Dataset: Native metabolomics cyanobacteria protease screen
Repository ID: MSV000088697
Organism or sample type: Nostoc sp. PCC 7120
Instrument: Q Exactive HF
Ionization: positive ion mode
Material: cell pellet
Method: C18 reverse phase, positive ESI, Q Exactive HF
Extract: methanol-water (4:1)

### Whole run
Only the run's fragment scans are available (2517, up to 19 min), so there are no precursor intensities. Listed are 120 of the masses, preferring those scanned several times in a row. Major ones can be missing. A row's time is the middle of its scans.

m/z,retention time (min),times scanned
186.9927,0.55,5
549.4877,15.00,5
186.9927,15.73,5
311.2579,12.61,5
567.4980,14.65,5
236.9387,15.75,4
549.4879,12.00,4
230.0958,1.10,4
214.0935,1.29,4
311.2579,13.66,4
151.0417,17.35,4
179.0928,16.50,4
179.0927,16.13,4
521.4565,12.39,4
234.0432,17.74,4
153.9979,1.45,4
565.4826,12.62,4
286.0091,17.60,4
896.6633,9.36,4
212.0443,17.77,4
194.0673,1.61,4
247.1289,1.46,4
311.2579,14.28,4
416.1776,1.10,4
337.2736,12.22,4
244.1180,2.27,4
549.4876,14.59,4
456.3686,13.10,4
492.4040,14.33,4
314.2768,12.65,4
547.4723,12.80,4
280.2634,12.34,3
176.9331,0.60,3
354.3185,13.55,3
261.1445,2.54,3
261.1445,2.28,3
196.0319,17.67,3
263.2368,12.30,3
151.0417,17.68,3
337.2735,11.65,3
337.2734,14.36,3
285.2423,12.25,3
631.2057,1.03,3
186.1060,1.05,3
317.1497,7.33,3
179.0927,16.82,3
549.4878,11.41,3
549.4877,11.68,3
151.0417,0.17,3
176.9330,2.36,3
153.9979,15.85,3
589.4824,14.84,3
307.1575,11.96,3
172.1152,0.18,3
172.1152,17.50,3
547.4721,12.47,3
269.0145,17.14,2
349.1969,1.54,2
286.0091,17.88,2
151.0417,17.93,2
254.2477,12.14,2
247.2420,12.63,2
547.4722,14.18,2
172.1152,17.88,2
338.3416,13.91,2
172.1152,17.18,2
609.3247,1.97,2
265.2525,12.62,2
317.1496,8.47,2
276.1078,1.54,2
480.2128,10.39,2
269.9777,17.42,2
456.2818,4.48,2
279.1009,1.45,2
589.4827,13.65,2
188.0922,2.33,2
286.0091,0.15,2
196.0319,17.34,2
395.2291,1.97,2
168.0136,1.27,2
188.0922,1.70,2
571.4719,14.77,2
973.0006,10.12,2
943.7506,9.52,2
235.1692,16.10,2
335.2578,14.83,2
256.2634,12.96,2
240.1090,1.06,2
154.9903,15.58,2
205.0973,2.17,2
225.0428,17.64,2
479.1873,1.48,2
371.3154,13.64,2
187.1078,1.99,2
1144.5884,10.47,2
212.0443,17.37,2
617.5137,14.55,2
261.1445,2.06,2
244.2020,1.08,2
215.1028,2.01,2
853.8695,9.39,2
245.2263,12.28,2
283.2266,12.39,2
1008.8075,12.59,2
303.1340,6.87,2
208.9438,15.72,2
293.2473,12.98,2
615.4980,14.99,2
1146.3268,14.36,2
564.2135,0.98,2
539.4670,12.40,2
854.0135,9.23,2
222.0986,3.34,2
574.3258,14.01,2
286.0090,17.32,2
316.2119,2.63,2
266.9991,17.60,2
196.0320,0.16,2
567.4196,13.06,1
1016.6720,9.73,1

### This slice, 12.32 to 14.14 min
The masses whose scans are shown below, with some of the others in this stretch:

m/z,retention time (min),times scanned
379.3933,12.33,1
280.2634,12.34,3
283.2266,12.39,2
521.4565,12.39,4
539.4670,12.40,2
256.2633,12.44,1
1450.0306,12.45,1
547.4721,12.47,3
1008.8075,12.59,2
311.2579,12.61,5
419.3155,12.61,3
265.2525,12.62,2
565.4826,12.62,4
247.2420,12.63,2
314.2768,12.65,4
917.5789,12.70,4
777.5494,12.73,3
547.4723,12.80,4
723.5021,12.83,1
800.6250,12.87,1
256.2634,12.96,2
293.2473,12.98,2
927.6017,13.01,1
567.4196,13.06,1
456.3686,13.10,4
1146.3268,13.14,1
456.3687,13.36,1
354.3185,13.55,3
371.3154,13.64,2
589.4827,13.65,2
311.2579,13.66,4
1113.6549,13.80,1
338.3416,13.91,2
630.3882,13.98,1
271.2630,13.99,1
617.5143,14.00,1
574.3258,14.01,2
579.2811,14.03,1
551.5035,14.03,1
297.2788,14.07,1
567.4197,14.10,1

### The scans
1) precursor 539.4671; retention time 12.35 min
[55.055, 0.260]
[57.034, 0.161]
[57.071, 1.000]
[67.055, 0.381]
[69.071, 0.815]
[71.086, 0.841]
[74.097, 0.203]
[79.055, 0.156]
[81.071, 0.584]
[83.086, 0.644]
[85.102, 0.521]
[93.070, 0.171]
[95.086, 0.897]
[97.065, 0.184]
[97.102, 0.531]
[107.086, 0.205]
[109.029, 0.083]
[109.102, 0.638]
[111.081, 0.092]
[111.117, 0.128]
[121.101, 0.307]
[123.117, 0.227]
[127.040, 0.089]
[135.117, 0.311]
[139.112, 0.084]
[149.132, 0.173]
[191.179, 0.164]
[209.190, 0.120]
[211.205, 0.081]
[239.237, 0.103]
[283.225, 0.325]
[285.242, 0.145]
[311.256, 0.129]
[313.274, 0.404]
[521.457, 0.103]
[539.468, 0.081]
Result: C33H63O5+; most likely C33H62O5 as [M+H]+. No structure assigned. Class: Glycerolipids.
Peaks: 55.055 C4H7+; 57.034 C3H5O+; 57.071 C4H9+; 67.055 C5H7+; 69.071 C5H9+; 71.086 C5H11+; 79.055 C6H7+; 81.071 C6H9+; 83.086 C6H11+; 85.102 C6H13+; 93.070 C7H9+; 95.086 C7H11+; 97.065 C6H9O+; 97.102 C7H13+; 107.086 C8H11+; 109.029 C6H5O2+; 109.102 C8H13+; 111.081 C7H11O+; 111.117 C8H15+; 121.101 C9H13+; 123.117 C9H15+; 127.040 C6H7O3+; 135.117 C10H15+; 139.112 C9H15O+; 149.132 C11H17+; 191.179 C14H23+; 209.190 C14H25O+; 239.237 C16H31O+; 285.242 C17H33O3+; 313.274 C19H37O3+; 521.457 C33H61O4+ loss of H2O; 539.468 C33H63O5+ precursor

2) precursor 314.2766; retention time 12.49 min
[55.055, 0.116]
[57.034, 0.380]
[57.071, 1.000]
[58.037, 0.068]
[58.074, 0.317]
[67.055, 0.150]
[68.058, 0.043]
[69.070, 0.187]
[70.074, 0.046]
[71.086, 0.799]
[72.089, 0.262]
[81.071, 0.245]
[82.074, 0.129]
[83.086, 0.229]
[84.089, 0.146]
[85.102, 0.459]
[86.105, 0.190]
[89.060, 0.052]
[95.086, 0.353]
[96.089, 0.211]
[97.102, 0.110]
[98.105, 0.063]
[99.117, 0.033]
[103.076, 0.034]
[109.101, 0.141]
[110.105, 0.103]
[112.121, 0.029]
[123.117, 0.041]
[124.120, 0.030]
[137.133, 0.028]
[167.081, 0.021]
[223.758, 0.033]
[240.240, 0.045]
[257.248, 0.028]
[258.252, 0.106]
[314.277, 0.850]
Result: By mass alone: 109.101 C8H13+, 97.102 C7H13+, 95.086 C7H11+, 89.060 C4H9O2+, 85.102 C6H13+, 83.086 C6H11+, 81.071 C6H9+, 71.086 C5H11+, 69.070 C5H9+, 67.055 C5H7+. Formula: undetermined. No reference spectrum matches.

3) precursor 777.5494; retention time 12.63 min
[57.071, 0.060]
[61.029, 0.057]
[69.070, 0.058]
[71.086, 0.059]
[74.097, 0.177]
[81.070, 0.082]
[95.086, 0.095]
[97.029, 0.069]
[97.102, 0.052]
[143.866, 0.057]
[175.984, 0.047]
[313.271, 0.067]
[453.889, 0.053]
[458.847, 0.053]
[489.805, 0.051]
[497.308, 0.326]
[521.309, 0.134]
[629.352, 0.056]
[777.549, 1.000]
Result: By mass alone: 97.102 C7H13+, 97.029 C5H5O2+, 95.086 C7H11+, 81.070 C6H9+, 74.097 C4H12N+, 71.086 C5H11+, 69.070 C5H9+. Formula: undetermined. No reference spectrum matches.

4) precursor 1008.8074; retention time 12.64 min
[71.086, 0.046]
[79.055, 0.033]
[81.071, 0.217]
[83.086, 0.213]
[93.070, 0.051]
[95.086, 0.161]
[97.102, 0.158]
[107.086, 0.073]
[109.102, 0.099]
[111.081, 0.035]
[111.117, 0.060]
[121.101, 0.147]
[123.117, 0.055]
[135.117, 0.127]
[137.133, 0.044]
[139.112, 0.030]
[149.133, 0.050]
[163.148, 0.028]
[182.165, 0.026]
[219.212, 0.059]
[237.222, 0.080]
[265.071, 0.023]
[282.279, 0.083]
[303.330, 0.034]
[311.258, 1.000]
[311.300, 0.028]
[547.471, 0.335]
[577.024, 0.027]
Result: By mass alone: 149.133 C11H17+, 135.117 C10H15+, 123.117 C9H15+, 121.101 C9H13+, 111.117 C8H15+, 109.102 C8H13+, 107.086 C8H11+, 97.102 C7H13+, 95.086 C7H11+, 93.070 C7H9+, 83.086 C6H11+, 81.071 C6H9+. Formula: undetermined. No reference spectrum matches.

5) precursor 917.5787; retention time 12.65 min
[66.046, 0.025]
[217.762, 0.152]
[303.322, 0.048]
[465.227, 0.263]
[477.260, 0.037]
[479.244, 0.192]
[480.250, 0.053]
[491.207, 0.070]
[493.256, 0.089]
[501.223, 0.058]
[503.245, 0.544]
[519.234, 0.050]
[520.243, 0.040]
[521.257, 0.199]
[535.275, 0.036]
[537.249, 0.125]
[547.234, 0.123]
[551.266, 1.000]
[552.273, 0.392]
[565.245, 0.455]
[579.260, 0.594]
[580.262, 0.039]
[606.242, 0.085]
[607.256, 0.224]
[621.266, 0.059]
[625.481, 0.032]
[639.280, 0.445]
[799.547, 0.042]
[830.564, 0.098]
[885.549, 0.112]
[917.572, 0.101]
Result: Ion formula probably C56H77N4O7+.
Possible structures for C56H76N4O7 [M+H]+ (probability): 0.27 C=Cc1c(C)c2cc3nc(c4c5nc(cc6[nH]c(cc1[nH]2)c(C)c6CC)C(C)=C5C(=O)OC4(OC)C(=O)OC)C(CCC(=O)OCC=C(C)CCCC(C)CCCC(C)CCCC(C)C)C3C; 0.04 C=Cc1c2[nH]c(c1C)C=C1N=C(C(=C(O)C(=O)OC)C3=NC(=CC4=NC(=C2)C(C)=C4CC)C(C)=C3C(=O)OC)C(CCC(=O)OCC=C(C)CCCC(C)CCCC(C)CCCC(C)C)C1C; 0.69 not listed
Peaks: 465.227 C26H31N3O5+•; 479.244 C29H35O6+; 491.207 C29H31O7+; 501.223 C38H29O+; 537.249 C29H35N3O7+•; 547.234 C30H33N3O7+•; 551.266 C33H35N4O4+; 552.273 C30H38N3O7+; 565.245 C33H33N4O5+; 607.256 C35H35N4O6+; 917.572 C56H77N4O7+ precursor

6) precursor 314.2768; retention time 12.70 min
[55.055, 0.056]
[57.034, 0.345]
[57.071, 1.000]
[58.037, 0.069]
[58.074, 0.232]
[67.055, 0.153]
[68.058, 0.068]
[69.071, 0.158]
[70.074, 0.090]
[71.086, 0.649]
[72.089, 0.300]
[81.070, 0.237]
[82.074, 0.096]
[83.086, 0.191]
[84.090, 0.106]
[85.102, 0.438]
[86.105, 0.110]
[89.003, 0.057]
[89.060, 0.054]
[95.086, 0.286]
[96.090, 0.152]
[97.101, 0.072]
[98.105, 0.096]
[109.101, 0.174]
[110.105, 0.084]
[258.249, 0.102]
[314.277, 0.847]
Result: By mass alone: 109.101 C8H13+, 95.086 C7H11+, 89.060 C4H9O2+, 85.102 C6H13+, 83.086 C6H11+, 81.070 C6H9+, 71.086 C5H11+, 67.055 C5H7+. Formula: undetermined. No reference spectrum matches.

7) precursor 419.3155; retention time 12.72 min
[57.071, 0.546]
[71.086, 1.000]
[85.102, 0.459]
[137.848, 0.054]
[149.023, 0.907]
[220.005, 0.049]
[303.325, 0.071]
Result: By mass alone: 149.023 C8H5O3+, 85.102 C6H13+, 71.086 C5H11+. Formula: undetermined. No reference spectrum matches.

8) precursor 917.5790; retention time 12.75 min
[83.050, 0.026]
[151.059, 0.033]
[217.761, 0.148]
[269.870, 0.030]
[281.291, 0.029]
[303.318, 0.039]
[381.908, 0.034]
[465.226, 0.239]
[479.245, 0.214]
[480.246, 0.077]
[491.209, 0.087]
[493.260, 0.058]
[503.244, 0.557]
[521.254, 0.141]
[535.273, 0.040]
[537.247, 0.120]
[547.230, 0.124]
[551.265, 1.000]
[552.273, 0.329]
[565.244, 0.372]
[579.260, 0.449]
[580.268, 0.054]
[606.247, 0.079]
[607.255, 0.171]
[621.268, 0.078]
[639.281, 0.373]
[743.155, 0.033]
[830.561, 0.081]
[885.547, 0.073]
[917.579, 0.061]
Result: Ion formula probably C56H77N4O7+.
Possible structures for C56H76N4O7 [M+H]+ (probability): 0.27 C=Cc1c(C)c2cc3nc(c4c5nc(cc6[nH]c(cc1[nH]2)c(C)c6CC)C(C)=C5C(=O)OC4(OC)C(=O)OC)C(CCC(=O)OCC=C(C)CCCC(C)CCCC(C)CCCC(C)C)C3C; 0.04 C=Cc1c2[nH]c(c1C)C=C1N=C(C(=C(O)C(=O)OC)C3=NC(=CC4=NC(=C2)C(C)=C4CC)C(C)=C3C(=O)OC)C(CCC(=O)OCC=C(C)CCCC(C)CCCC(C)CCCC(C)C)C1C; 0.69 not listed
Peaks: 465.226 C26H31N3O5+•; 493.260 C30H37O6+; 503.244 C31H35O6+; 521.254 C31H37O7+; 537.247 C29H35N3O7+•; 551.265 C30H37N3O7+•; 552.273 C30H38N3O7+; 579.260 C34H35N4O5+; 607.255 C35H35N4O6+; 917.579 C56H77N4O7+ precursor

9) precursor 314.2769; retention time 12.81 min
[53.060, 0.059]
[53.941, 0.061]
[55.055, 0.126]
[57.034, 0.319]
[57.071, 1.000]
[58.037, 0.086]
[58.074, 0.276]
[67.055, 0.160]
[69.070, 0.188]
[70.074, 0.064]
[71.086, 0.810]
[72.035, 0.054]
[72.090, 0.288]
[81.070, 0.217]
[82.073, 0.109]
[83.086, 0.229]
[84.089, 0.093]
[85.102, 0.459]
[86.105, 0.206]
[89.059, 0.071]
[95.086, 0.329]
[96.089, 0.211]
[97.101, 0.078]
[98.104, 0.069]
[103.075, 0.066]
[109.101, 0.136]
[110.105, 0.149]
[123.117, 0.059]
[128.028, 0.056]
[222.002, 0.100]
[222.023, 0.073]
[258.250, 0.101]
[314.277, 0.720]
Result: By mass alone: 109.101 C8H13+, 103.075 C5H11O2+, 97.101 C7H13+, 95.086 C7H11+, 85.102 C6H13+, 83.086 C6H11+, 81.070 C6H9+, 71.086 C5H11+, 69.070 C5H9+, 67.055 C5H7+, 55.055 C4H7+. Formula: undetermined. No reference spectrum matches.

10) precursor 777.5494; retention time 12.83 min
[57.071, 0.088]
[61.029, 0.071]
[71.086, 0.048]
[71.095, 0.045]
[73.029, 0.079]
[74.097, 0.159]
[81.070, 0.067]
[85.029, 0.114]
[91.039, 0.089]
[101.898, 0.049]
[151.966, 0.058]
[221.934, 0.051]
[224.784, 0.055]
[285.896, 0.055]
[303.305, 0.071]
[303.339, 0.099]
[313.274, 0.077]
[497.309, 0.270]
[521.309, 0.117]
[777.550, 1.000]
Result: By mass alone: 91.039 C3H7O3+, 85.029 C4H5O2+, 81.070 C6H9+, 74.097 C4H12N+, 57.071 C4H9+. Formula: undetermined. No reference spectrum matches.

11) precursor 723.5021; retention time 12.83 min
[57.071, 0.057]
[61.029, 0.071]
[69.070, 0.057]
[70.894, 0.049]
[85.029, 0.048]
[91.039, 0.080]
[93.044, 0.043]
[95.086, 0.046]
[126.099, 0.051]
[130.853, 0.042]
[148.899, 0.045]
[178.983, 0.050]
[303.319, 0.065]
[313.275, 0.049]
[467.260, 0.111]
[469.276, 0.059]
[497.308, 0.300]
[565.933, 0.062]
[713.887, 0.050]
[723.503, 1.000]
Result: By mass alone: 91.039 C3H7O3+, 85.029 C4H5O2+, 69.070 C5H9+, 61.029 C2H5O2+. Formula: undetermined. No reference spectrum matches.

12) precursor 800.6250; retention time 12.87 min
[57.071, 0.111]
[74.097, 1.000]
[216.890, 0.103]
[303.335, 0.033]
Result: By mass alone: 74.097 C4H12N+, 57.071 C4H9+. Formula: undetermined. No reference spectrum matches.

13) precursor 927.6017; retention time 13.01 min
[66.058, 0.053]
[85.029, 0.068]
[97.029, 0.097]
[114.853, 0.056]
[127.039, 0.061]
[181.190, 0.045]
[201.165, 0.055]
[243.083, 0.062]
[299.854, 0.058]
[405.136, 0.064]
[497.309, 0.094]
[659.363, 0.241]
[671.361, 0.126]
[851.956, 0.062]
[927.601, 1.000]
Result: By mass alone: 127.039 C6H7O3+, 97.029 C5H5O2+, 85.029 C4H5O2+. Formula: undetermined. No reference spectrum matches.

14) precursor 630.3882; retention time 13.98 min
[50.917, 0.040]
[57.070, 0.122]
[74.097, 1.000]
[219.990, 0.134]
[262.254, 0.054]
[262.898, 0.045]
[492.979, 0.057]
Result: By mass alone: 74.097 C4H12N+, 57.070 C4H9+. Formula: undetermined. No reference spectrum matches.

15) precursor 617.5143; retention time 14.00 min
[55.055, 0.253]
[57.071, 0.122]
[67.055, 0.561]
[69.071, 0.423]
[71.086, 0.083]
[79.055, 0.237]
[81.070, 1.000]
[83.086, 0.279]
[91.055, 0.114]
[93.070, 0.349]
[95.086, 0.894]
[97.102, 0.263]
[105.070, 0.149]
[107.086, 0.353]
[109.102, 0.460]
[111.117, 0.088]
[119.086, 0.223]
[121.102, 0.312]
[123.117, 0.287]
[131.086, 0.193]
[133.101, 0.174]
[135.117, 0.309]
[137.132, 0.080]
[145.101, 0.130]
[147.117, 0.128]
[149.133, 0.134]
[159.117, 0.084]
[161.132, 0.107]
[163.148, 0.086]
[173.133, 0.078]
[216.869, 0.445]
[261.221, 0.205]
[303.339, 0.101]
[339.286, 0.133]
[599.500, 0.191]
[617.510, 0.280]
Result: Ion formula probably C39H69O5+.
Peaks: 55.055 C4H7+; 57.071 C4H9+; 67.055 C5H7+; 69.071 C5H9+; 71.086 C5H11+; 79.055 C6H7+; 81.070 C6H9+; 83.086 C6H11+; 91.055 C7H7+; 93.070 C7H9+; 95.086 C7H11+; 97.102 C7H13+; 105.070 C8H9+; 107.086 C8H11+; 109.102 C8H13+; 111.117 C8H15+; 119.086 C9H11+; 121.102 C9H13+; 123.117 C9H15+; 131.086 C10H11+; 133.101 C10H13+; 135.117 C10H15+; 137.132 C10H17+; 145.101 C11H13+; 147.117 C11H15+; 149.133 C11H17+; 159.117 C12H15+; 161.132 C12H17+; 173.133 C13H17+; 261.221 C18H29O+; 617.510 C39H69O5+ precursor

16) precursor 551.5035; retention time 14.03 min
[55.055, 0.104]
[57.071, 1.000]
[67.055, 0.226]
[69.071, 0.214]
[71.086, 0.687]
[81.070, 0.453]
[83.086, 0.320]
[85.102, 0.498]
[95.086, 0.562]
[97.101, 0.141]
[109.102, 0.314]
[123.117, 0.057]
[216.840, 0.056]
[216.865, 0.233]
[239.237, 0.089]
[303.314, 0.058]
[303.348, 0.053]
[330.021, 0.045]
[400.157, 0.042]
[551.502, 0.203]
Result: Ion formula probably C35H67O4+.
Peaks: 55.055 C4H7+; 57.071 C4H9+; 67.055 C5H7+; 69.071 C5H9+; 71.086 C5H11+; 81.070 C6H9+; 83.086 C6H11+; 85.102 C6H13+; 95.086 C7H11+; 97.101 C7H13+; 109.102 C8H13+; 123.117 C9H15+; 239.237 C16H31O+; 551.502 C35H67O4+ precursor

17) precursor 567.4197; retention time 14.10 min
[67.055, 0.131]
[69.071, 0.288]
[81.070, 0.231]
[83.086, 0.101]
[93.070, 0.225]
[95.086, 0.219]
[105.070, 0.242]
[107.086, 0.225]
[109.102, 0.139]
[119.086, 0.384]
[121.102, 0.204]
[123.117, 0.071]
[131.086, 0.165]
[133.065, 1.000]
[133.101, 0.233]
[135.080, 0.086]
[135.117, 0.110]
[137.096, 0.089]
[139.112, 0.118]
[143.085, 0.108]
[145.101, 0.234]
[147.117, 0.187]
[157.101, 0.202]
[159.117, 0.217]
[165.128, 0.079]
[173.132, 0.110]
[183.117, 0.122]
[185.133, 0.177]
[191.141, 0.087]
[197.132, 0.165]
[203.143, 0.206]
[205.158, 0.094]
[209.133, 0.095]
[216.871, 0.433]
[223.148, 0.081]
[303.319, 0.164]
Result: C40H55O2+; most likely C40H54O2 as [M+H]+. No structure assigned. Class: Prenol lipids.
Possible structures for C40H54O2 [M+H]+ (probability): 0.17 3'-Hydroxyechinenone, CC(C=CC=C(C)C=CC1=C(C)CC(O)CC1(C)C)=CC=CC=C(C)C=CC=C(C)C=CC1=C(C)C(=O)CCC1(C)C; 0.10 4'-hydroxyechinenone, CC(C=CC=C(C)C=CC1=C(C)C(=O)CCC1(C)C)=CC=CC=C(C)C=CC=C(C)C=CC1=C(C)C(O)CCC1(C)C; 0.04 CC(C=CC=C(C)C=CC1=C(C)C(=O)CCC1(C)C)=CC=CC=C(C)C=CC=C(C)C=CC1=C(C)CCC(O)C1(C)C; 0.69 not listed
Peaks: 67.055 C5H7+; 69.071 C5H9+; 81.070 C6H9+; 83.086 C6H11+; 93.070 C7H9+; 95.086 C7H11+; 105.070 C8H9+; 107.086 C8H11+; 109.102 C8H13+; 119.086 C9H11+; 121.102 C9H13+; 123.117 C9H15+; 131.086 C10H11+; 133.065 C9H9O+; 133.101 C10H13+; 135.080 C9H11O+; 135.117 C10H15+; 137.096 C9H13O+; 139.112 C9H15O+; 145.101 C11H13+; 147.117 C11H15+; 157.101 C12H13+; 159.117 C12H15+; 165.128 C11H17O+; 173.132 C13H17+; 183.117 C14H15+; 185.133 C14H17+; 203.143 C14H19O+; 209.133 C16H17+; 223.148 C17H19+

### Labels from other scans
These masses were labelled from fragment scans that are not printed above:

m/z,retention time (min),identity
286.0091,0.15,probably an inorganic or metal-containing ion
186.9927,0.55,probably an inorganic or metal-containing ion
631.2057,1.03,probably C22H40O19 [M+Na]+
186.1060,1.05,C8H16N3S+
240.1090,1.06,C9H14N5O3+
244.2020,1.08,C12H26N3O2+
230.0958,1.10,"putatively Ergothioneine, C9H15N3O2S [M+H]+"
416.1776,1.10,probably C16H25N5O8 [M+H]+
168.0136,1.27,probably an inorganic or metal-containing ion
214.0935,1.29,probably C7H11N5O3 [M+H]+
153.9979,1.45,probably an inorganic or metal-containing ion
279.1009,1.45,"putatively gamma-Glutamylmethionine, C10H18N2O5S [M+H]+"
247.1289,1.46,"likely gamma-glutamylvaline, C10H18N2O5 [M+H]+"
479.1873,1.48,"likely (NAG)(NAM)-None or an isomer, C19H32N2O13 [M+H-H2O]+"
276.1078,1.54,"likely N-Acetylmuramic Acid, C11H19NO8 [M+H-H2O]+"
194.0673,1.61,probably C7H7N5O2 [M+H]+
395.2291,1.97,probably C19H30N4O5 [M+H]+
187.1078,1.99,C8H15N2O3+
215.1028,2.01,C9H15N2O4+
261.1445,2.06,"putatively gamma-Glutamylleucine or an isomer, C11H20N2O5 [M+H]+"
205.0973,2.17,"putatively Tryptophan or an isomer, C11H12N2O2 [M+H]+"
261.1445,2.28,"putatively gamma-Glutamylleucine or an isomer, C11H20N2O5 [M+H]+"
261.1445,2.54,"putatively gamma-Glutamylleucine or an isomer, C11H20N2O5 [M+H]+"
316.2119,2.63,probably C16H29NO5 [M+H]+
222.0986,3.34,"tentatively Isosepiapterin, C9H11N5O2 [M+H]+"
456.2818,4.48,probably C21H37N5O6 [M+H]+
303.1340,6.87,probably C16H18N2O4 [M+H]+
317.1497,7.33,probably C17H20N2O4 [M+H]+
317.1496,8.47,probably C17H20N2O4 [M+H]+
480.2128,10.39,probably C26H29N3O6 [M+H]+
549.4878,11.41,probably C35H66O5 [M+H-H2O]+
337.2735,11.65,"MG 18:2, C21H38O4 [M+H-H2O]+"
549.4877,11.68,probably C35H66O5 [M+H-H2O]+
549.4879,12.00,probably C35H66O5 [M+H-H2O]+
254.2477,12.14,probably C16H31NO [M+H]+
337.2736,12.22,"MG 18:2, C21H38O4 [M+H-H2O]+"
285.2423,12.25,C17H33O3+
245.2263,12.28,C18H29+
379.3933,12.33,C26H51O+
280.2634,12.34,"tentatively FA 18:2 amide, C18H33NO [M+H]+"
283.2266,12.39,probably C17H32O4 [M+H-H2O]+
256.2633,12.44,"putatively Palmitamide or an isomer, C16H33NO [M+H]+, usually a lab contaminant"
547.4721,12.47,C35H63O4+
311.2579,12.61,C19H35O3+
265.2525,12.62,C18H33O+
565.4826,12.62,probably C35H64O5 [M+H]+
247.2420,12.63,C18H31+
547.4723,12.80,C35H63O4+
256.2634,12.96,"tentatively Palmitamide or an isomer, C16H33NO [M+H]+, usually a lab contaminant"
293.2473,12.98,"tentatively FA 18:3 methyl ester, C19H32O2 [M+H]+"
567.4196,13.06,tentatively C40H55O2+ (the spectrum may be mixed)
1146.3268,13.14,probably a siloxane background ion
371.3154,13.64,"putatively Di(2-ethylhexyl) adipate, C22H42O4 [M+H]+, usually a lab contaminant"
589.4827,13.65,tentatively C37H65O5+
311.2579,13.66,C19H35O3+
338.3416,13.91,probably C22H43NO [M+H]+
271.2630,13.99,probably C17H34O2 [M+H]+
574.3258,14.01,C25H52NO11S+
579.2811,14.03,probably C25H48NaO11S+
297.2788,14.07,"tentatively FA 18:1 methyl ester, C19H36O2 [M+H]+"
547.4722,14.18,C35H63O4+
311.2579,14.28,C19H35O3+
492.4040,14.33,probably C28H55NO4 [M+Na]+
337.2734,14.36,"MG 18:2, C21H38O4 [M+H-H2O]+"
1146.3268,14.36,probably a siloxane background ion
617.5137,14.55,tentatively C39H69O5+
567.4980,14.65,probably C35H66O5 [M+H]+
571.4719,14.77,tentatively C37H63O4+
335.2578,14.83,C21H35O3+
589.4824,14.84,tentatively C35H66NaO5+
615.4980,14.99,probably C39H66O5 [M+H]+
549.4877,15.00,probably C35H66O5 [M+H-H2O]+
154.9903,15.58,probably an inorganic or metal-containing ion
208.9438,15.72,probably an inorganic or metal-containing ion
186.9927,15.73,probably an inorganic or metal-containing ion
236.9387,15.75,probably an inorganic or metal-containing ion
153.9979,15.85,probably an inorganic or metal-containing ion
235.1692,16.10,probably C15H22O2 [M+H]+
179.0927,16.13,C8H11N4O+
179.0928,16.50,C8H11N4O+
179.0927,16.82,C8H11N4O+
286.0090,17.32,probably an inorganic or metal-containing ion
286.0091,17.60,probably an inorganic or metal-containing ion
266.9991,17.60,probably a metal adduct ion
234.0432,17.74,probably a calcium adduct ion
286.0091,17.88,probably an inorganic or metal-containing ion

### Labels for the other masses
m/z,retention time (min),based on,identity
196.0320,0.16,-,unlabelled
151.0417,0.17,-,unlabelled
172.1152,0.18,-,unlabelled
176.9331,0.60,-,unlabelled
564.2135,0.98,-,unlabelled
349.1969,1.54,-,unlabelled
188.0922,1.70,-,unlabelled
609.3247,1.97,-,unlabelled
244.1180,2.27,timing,probably [M+H-NH3]+ of the molecule that gives 261.1445 (putatively gamma-Glutamylleucine or an isomer)
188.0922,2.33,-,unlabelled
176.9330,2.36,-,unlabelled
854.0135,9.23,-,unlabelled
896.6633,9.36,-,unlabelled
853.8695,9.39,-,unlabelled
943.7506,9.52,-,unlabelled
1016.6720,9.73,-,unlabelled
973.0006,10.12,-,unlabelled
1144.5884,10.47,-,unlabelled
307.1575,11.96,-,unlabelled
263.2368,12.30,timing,probably [M+H-NH3]+ of the molecule that gives 280.2634 (tentatively FA 18:2 amide)
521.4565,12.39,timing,probably [M+H-H2O]+ of the molecule that gives 539.4670 (C33H62O5)
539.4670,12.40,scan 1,probably C33H62O5 [M+H]+
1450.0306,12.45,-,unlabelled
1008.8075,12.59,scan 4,unlabelled
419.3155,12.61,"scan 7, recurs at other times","unlabelled (perhaps background, or a peak's tail)"
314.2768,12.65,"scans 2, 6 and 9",unlabelled
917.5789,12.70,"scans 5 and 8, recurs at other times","tentatively C56H77N4O7+ (perhaps background, or a peak's tail)"
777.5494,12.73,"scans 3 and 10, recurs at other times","unlabelled (perhaps background, or a peak's tail)"
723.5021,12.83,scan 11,unlabelled
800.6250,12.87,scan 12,unlabelled
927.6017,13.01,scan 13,unlabelled
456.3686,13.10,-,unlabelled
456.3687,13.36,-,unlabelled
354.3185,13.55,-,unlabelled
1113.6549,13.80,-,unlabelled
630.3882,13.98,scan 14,unlabelled
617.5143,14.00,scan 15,tentatively C39H69O5+
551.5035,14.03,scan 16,tentatively C35H67O4+
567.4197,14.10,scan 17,probably C40H54O2 [M+H]+
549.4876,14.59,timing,probably [M+H-H2O]+ of the molecule that gives 567.4980 (C35H66O5)
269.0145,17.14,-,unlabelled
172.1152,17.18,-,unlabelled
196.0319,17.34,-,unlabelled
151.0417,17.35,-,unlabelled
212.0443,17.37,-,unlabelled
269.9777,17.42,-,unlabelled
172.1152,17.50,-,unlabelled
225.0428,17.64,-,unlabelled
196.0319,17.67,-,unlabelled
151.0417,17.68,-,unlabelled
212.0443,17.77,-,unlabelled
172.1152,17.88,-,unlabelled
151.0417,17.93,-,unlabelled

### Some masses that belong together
- At 2.28 min, 2 masses probably come from one molecule, putatively gamma-Glutamylleucine or an isomer (C11H20N2O5): 261.1445 [M+H]+ and 244.1180 [M+H-NH3]+.
- At 12.34 min, 2 masses probably come from one molecule, tentatively FA 18:2 amide (C18H33NO): 280.2634 [M+H]+ and 263.2368 [M+H-NH3]+.
- At 12.40 min, 2 masses probably come from one molecule, C33H62O5: 539.4670 [M+H]+ and 521.4565 [M+H-H2O]+.
- At 14.65 min, 2 masses probably come from one molecule, C35H66O5: 567.4980 [M+H]+ and 549.4876 [M+H-H2O]+.